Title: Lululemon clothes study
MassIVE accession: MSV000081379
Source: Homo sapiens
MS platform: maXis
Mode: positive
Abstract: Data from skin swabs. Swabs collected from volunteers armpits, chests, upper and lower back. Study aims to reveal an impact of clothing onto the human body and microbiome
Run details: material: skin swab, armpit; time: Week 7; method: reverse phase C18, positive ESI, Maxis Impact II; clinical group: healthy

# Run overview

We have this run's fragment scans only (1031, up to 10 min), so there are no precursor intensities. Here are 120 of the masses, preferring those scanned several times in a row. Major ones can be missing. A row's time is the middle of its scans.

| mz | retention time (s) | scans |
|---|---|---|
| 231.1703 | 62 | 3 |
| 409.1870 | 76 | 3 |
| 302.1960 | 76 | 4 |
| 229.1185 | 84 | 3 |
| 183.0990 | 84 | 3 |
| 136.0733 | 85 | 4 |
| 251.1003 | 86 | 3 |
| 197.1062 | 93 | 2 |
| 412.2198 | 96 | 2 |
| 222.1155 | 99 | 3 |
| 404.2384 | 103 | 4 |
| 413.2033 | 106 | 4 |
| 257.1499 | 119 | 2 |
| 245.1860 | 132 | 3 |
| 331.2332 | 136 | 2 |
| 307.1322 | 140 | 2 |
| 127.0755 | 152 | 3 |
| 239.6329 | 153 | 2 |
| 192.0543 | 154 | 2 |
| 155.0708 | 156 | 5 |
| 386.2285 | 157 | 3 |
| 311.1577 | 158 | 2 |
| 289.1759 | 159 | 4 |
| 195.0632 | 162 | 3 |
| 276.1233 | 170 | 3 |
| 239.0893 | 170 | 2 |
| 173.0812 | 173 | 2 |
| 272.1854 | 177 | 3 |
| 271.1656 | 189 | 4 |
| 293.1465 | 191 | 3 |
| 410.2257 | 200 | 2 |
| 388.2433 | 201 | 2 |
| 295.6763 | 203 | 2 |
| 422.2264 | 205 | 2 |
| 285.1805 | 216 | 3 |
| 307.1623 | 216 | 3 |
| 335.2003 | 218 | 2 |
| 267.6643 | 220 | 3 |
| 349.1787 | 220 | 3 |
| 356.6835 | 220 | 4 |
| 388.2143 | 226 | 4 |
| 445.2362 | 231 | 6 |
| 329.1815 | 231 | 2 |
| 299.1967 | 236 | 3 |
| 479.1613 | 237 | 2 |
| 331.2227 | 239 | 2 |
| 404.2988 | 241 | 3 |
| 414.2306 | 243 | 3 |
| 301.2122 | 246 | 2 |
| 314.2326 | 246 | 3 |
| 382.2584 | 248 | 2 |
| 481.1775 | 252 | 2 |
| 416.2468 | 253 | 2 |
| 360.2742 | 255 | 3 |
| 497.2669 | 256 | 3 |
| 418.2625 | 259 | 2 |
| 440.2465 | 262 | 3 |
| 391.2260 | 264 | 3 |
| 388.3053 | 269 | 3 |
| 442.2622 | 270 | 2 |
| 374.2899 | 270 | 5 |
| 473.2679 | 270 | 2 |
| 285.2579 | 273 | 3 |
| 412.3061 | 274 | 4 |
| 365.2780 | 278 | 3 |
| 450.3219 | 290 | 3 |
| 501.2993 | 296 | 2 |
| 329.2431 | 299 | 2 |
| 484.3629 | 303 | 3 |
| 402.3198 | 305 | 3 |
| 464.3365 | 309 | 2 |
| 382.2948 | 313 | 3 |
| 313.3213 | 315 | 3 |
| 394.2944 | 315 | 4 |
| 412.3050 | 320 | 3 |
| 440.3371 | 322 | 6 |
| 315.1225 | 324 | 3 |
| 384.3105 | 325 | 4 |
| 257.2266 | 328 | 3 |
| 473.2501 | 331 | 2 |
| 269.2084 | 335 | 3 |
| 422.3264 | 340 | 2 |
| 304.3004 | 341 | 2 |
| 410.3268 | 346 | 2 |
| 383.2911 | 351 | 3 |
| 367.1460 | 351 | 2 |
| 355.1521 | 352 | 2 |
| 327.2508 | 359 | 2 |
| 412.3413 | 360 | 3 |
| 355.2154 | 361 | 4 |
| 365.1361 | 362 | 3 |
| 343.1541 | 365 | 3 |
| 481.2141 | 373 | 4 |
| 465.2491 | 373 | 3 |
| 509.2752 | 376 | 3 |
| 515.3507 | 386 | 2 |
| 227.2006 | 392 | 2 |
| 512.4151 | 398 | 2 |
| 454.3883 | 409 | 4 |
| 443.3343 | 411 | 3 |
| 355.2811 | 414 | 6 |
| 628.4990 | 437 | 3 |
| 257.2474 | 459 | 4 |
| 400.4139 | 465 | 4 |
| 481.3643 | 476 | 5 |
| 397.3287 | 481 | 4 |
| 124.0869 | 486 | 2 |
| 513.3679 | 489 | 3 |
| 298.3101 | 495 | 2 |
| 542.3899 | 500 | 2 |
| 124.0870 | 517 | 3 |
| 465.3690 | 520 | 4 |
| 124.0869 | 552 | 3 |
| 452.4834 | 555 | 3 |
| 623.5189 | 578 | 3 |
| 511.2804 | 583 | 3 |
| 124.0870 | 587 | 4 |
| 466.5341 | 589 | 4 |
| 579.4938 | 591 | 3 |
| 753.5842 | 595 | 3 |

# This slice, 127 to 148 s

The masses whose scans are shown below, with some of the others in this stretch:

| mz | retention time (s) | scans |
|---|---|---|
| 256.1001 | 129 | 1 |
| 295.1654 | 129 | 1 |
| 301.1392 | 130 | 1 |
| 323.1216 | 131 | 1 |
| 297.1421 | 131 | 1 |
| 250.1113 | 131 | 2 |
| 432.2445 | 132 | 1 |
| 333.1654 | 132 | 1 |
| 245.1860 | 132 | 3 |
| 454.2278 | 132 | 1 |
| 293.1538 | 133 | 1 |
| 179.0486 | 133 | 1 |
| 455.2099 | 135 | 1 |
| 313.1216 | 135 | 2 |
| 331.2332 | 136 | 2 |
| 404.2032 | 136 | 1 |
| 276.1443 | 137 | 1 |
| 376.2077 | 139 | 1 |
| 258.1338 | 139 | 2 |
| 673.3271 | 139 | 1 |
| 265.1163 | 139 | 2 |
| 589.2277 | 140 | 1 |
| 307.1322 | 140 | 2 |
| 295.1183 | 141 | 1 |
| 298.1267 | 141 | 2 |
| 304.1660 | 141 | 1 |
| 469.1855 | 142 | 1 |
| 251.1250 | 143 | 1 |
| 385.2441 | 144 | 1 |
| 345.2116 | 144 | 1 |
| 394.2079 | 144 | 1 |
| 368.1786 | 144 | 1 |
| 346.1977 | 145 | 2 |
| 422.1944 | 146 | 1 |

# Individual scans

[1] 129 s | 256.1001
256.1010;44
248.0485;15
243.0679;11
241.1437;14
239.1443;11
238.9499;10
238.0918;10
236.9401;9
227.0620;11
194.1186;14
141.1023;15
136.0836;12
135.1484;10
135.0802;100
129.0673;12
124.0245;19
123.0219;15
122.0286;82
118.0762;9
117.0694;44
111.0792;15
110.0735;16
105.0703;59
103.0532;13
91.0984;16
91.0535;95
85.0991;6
Tentative formulas, best first: C12H18NO3S+ 0.55. Top candidate: [M+H]+ of C12H17NO3S. Under C12H18NO3S+: assigned ions: 238.0918 C12H16NO2S+, 194.1186 C11H16NO2+, 135.0802 C9H11O+, 122.0286 C3H8NO2S+, 117.0694 C9H9+, 111.0792 C7H11O+, 105.0703 C8H9+, 103.0532 C8H7+, 91.0535 C7H7+. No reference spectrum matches.

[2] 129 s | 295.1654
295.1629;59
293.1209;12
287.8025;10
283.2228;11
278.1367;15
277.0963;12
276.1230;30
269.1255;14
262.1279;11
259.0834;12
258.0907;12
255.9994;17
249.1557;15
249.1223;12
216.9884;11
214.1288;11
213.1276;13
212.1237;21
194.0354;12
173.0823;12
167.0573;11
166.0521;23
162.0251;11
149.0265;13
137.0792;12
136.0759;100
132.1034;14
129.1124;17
Ion formula probably C15H23N2O4+.

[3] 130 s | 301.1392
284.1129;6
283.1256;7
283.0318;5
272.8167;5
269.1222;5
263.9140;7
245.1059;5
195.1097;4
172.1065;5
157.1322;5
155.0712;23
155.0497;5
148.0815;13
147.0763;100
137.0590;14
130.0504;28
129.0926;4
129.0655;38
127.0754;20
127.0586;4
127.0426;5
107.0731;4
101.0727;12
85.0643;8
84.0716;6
Likely formula C13H20N2O6 ([M+H]+, ion C13H21N2O6+). Confidence 0.81. Class: Carboxylic acids and derivatives.
Annotated peaks:
85.0643 C5H9O+
101.0727 C4H9N2O+
127.0754 C7H11O2+
129.0655 C5H9N2O2+
129.0926 C7H13O2+
130.0504 C5H8NO3+
137.0590 C8H9O2+
147.0763 C5H11N2O3+
155.0497 C11H7O+
155.0712 C8H11O3+
157.1322 C8H17N2O+
283.1256 C13H19N2O5+ (loss of H2O)
284.1129 C13H18NO6+ (loss of NH3)

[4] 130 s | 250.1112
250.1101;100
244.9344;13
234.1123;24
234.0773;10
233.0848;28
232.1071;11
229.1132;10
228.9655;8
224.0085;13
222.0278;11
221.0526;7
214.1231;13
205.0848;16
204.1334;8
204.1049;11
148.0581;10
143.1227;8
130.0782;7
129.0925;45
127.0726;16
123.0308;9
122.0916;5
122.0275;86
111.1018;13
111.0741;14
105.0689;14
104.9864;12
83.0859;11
Ion formula probably C10H20NO4S+. Confidence 0.54.
Annotated peaks:
83.0859 C6H11+
105.0689 C8H9+
122.0275 C3H8NO2S+
129.0925 C7H13O2+
204.1049 C9H18NO2S+ (loss of CH2O2)
233.0848 C10H17O4S+ (loss of NH3)
234.0773 C9H16NO4S+ (loss of CH4)
250.1101 C10H20NO4S+ precursor

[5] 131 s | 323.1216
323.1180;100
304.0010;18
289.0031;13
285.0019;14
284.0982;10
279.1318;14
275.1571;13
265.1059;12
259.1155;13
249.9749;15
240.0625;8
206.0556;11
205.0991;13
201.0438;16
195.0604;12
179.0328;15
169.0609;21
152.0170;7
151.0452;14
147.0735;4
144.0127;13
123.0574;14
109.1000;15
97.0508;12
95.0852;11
Appears at about the same time as scan 3, and together they fit one molecule, C13H20N2O6, as [M+H]+ there and [M+Na]+ here. The ion is then C13H20N2NaO6+.
Annotated peaks:
95.0852 C7H11+
195.0604 C5H11N2O6+
205.0991 C11H13N2O2+
265.1059 C12H18NaO5+ (loss of CH2N2O)
279.1318 C12H20N2NaO4+ (loss of CO2)
323.1180 C13H20N2NaO6+ precursor

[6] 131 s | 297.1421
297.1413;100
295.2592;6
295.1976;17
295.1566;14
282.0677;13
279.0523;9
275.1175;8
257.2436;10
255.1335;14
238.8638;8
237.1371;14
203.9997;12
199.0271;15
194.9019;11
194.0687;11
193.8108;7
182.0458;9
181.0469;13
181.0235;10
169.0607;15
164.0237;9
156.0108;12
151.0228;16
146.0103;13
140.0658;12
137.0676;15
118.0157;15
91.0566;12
Ion formula probably C12H22N2NaO5+. A better scan would help confirm this.

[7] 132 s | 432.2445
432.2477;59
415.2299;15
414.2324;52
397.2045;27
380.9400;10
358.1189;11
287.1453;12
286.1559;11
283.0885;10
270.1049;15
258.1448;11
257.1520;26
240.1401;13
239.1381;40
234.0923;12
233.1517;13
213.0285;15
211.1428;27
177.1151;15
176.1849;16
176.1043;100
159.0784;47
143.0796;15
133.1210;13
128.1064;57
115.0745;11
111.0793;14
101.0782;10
Neutral losses: H2O to 414.2324, H2O + NH3 to 397.2045. Small ions: 133.1210 C7H17O2+. Formula: undetermined. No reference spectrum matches.

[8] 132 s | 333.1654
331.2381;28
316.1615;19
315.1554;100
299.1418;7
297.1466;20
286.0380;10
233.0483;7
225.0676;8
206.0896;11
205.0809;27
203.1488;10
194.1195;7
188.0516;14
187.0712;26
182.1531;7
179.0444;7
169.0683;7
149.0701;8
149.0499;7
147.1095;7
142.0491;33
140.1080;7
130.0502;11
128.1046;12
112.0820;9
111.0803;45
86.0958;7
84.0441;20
Neutral losses: H2O to 315.1554, 2 H2O to 297.1466. Small ions: 86.0958 C5H12N+. Formula: undetermined. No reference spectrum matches.

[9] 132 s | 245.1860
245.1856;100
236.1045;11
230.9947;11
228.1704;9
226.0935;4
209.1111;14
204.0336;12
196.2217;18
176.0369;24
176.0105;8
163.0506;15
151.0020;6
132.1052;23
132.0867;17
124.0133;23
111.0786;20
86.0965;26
Ion formula probably C12H25N2O3+. A better scan would help confirm this.

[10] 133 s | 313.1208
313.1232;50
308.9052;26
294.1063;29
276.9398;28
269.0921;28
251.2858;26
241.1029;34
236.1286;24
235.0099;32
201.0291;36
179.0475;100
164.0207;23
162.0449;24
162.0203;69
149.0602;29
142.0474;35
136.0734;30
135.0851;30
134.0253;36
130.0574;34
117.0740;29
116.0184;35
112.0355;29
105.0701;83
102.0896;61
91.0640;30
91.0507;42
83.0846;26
Likely formula C14H20N2O4S ([M+H]+, ion C14H21N2O4S+). Confidence 0.91. Class: Carboxylic acids and derivatives. A better scan would help confirm this.
Annotated peaks:
83.0846 C6H11+
91.0507 C2H7N2O2+
102.0896 C5H12NO+
105.0701 C8H9+
116.0184 C4H6NOS+
117.0740 C6H13S+
135.0851 C6H15OS+
149.0602 C9H9O2+
236.1286 C13H18NO3+ (loss of CH3NOS)
241.1029 C11H17N2O2S+ (loss of C3H4O2)
313.1232 C14H21N2O4S+ precursor

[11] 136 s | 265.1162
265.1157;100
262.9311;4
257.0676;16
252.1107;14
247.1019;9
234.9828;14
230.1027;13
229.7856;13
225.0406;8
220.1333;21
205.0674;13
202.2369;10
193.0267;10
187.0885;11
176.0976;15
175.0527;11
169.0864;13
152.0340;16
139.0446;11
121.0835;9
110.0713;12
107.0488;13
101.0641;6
Ion formula probably C13H17N2O4+. A better scan would help confirm this.

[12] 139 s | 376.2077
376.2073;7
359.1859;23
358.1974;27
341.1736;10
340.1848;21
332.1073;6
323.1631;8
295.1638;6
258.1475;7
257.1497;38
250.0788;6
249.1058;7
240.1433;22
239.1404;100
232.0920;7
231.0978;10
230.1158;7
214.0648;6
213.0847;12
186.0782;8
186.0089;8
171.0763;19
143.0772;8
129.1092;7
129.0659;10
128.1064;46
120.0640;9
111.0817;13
Ion formula probably C16H30N3O7+. Confidence 0.57.
Annotated peaks:
111.0817 C7H11O+
120.0640 C4H10NO3+
128.1064 C7H14NO+
129.0659 C5H9N2O2+
171.0763 C7H11N2O3+
214.0648 C4H12N3O7+
231.0978 C9H15N2O5+
232.0920 C8H14N3O5+
239.1404 C12H19N2O3+
249.1058 C9H17N2O6+
257.1497 C12H21N2O4+
258.1475 C11H20N3O4+
295.1638 C15H23N2O4+
323.1631 C16H23N2O5+ (loss of 2 H2O + NH3)
340.1848 C16H26N3O5+ (loss of 2 H2O)
341.1736 C16H25N2O6+ (loss of H2O + NH3)
358.1974 C16H28N3O6+ (loss of H2O)
376.2073 C16H30N3O7+ precursor

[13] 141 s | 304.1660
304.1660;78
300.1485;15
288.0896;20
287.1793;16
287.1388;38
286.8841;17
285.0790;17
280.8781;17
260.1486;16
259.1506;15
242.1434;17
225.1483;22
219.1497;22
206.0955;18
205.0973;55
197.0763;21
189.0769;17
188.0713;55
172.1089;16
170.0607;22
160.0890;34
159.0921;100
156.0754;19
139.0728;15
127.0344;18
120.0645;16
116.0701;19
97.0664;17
[M+H]+ of C16H21N3O3; probably Val-trp, CC(C)C(N)C(=O)NC(Cc1c[nH]c2ccccc12)C(=O)O or a near isomer. Confidence 0.74.
Structure candidates for C16H21N3O3 [M+H]+, most likely first:
Val-trp, CC(C)C(N)C(=O)NC(Cc1c[nH]c2ccccc12)C(=O)O 0.31
tryptophylvaline, CC(C)C(NC(=O)C(N)Cc1c[nH]c2ccccc12)C(=O)O 0.10
2-(2-aminopentanoylamino)-3-(1H-indol-3-yl)propanoic acid, CCCC(N)C(=O)NC(Cc1c[nH]c2ccccc12)C(=O)O 0.07
something else 0.52
Annotated peaks:
97.0664 C6H9O+
116.0701 C5H10NO2+
120.0645 C4H10NO3+
156.0754 C6H10N3O2+
159.0921 C10H11N2+
170.0607 C11H8NO+
172.1089 C7H14N3O2+
188.0713 C11H10NO2+
205.0973 C11H13N2O2+ (loss of C5H9NO)
206.0955 C15H12N+
219.1497 C13H19N2O+ (loss of C3H3NO2)
287.1388 C16H19N2O3+ (loss of NH3)
304.1660 C16H22N3O3+ precursor

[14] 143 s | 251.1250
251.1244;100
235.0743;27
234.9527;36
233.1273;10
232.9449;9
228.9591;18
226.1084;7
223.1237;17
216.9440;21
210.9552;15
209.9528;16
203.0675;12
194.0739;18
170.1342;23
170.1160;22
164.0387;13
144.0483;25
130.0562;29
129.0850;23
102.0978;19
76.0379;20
Ion formula probably C12H20NaO4+. A better scan would help confirm this. Much of the strong signal is not assigned to this ion.

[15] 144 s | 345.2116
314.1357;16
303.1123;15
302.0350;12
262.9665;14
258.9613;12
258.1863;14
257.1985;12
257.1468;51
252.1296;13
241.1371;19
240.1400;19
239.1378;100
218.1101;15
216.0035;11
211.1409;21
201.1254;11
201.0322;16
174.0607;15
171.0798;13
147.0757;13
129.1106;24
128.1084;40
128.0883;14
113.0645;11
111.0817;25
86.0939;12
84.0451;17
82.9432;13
Small ions: 84.0451 C4H6NO+. Formula: undetermined. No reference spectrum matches.

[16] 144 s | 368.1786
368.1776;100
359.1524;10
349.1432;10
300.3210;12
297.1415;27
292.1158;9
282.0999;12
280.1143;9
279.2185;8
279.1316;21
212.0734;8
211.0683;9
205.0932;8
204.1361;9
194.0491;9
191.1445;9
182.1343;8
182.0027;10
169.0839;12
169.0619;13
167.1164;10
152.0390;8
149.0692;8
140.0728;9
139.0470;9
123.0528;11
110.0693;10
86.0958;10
Ion formula probably C15H27N3NaO6+. Another ion of the same compound would help confirm this. Confidence 0.66.
Annotated peaks:
86.0958 C5H12N+
110.0693 C3H9N3Na+
123.0528 C4H8N2NaO+
139.0470 C4H8N2NaO2+
191.1445 C13H19O+
205.0932 C9H14N2NaO2+
211.0683 C7H12N2NaO4+
280.1143 C12H19NNaO5+ (loss of C3H8N2O)
292.1158 C13H19NNaO5+ (loss of C2H8N2O)
368.1776 C15H27N3NaO6+ precursor

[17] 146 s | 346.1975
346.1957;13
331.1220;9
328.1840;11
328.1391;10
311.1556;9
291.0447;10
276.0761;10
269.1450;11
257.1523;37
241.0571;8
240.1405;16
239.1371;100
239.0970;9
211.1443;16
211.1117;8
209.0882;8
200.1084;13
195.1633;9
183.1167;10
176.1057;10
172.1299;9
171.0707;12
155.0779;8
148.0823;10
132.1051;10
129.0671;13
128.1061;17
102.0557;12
Ion formula probably C15H28N3O6+. A better scan would help confirm this. Confidence 0.74.
Annotated peaks:
102.0557 C4H8NO2+
128.1061 C7H14NO+
129.0671 C5H9N2O2+
176.1057 C11H14NO+
183.1167 C14H15+
200.1084 C13H14NO+
211.1443 C11H19N2O2+
239.1371 C12H19N2O3+
328.1840 C15H26N3O5+ (loss of H2O)
346.1957 C15H28N3O6+ precursor

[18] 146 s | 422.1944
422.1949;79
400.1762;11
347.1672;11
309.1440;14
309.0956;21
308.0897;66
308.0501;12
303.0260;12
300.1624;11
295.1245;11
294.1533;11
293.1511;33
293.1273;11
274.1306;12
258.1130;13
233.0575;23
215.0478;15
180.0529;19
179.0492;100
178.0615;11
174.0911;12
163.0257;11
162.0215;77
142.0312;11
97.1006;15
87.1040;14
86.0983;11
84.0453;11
Neutral losses: C5H7NO3 to 293.1511. Small ions: 97.1006 C7H13+, 86.0983 C5H12N+, 84.0453 C4H6NO+. Tentative formulas, best first: C18H33NO8P+ 0.10. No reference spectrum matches.

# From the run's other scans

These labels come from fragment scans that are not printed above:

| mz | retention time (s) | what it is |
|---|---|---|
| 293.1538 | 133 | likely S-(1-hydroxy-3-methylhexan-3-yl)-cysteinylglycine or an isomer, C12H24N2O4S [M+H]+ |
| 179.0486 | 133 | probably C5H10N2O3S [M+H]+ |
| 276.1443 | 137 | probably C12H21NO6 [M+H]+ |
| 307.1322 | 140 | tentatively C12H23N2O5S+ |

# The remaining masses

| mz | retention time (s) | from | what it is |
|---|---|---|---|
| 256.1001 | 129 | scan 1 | not assigned |
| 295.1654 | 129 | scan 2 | tentatively C15H23N2O4+ |
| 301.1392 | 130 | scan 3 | probably C13H20N2O6 [M+H]+ |
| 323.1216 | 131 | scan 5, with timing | probably [M+Na]+ of the molecule that gives 301.1392 (C13H20N2O6) |
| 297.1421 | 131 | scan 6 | tentatively C12H22N2NaO5+ |
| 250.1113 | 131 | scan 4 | tentatively C10H20NO4S+ |
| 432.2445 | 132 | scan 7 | not assigned |
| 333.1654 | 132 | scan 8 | not assigned |
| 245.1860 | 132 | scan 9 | tentatively C12H25N2O3+ |
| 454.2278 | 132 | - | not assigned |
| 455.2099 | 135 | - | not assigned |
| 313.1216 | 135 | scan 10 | probably C14H20N2O4S [M+H]+ |
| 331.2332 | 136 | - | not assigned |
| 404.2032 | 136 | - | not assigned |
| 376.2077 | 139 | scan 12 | tentatively C16H30N3O7+ |
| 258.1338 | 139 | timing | probably [M+H-H2O]+ of the molecule that gives 276.1443 (C12H21NO6) |
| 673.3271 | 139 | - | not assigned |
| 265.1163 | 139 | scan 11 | tentatively C13H17N2O4+ |
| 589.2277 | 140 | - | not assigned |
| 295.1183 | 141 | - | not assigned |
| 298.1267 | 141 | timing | probably [M+Na]+ of the molecule that gives 276.1443 (C12H21NO6) |
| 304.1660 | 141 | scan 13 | likely Val-trp or an isomer, C16H21N3O3 [M+H]+ |
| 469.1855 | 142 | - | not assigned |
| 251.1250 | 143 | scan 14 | tentatively C12H20NaO4+ (the spectrum may be mixed) |
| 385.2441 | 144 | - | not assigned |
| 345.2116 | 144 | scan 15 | not assigned |
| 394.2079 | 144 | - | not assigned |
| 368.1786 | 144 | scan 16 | tentatively C15H27N3NaO6+ |
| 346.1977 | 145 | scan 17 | tentatively C15H28N3O6+ |
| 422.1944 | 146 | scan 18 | not assigned |

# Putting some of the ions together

- At 130 s, 2 masses probably come from one molecule, C13H20N2O6: 301.1392 [M+H]+ and 323.1216 [M+Na]+.
- At 137 s, 3 masses probably come from one molecule, C12H21NO6: 276.1443 [M+H]+, 298.1267 [M+Na]+ and 258.1338 [M+H-H2O]+.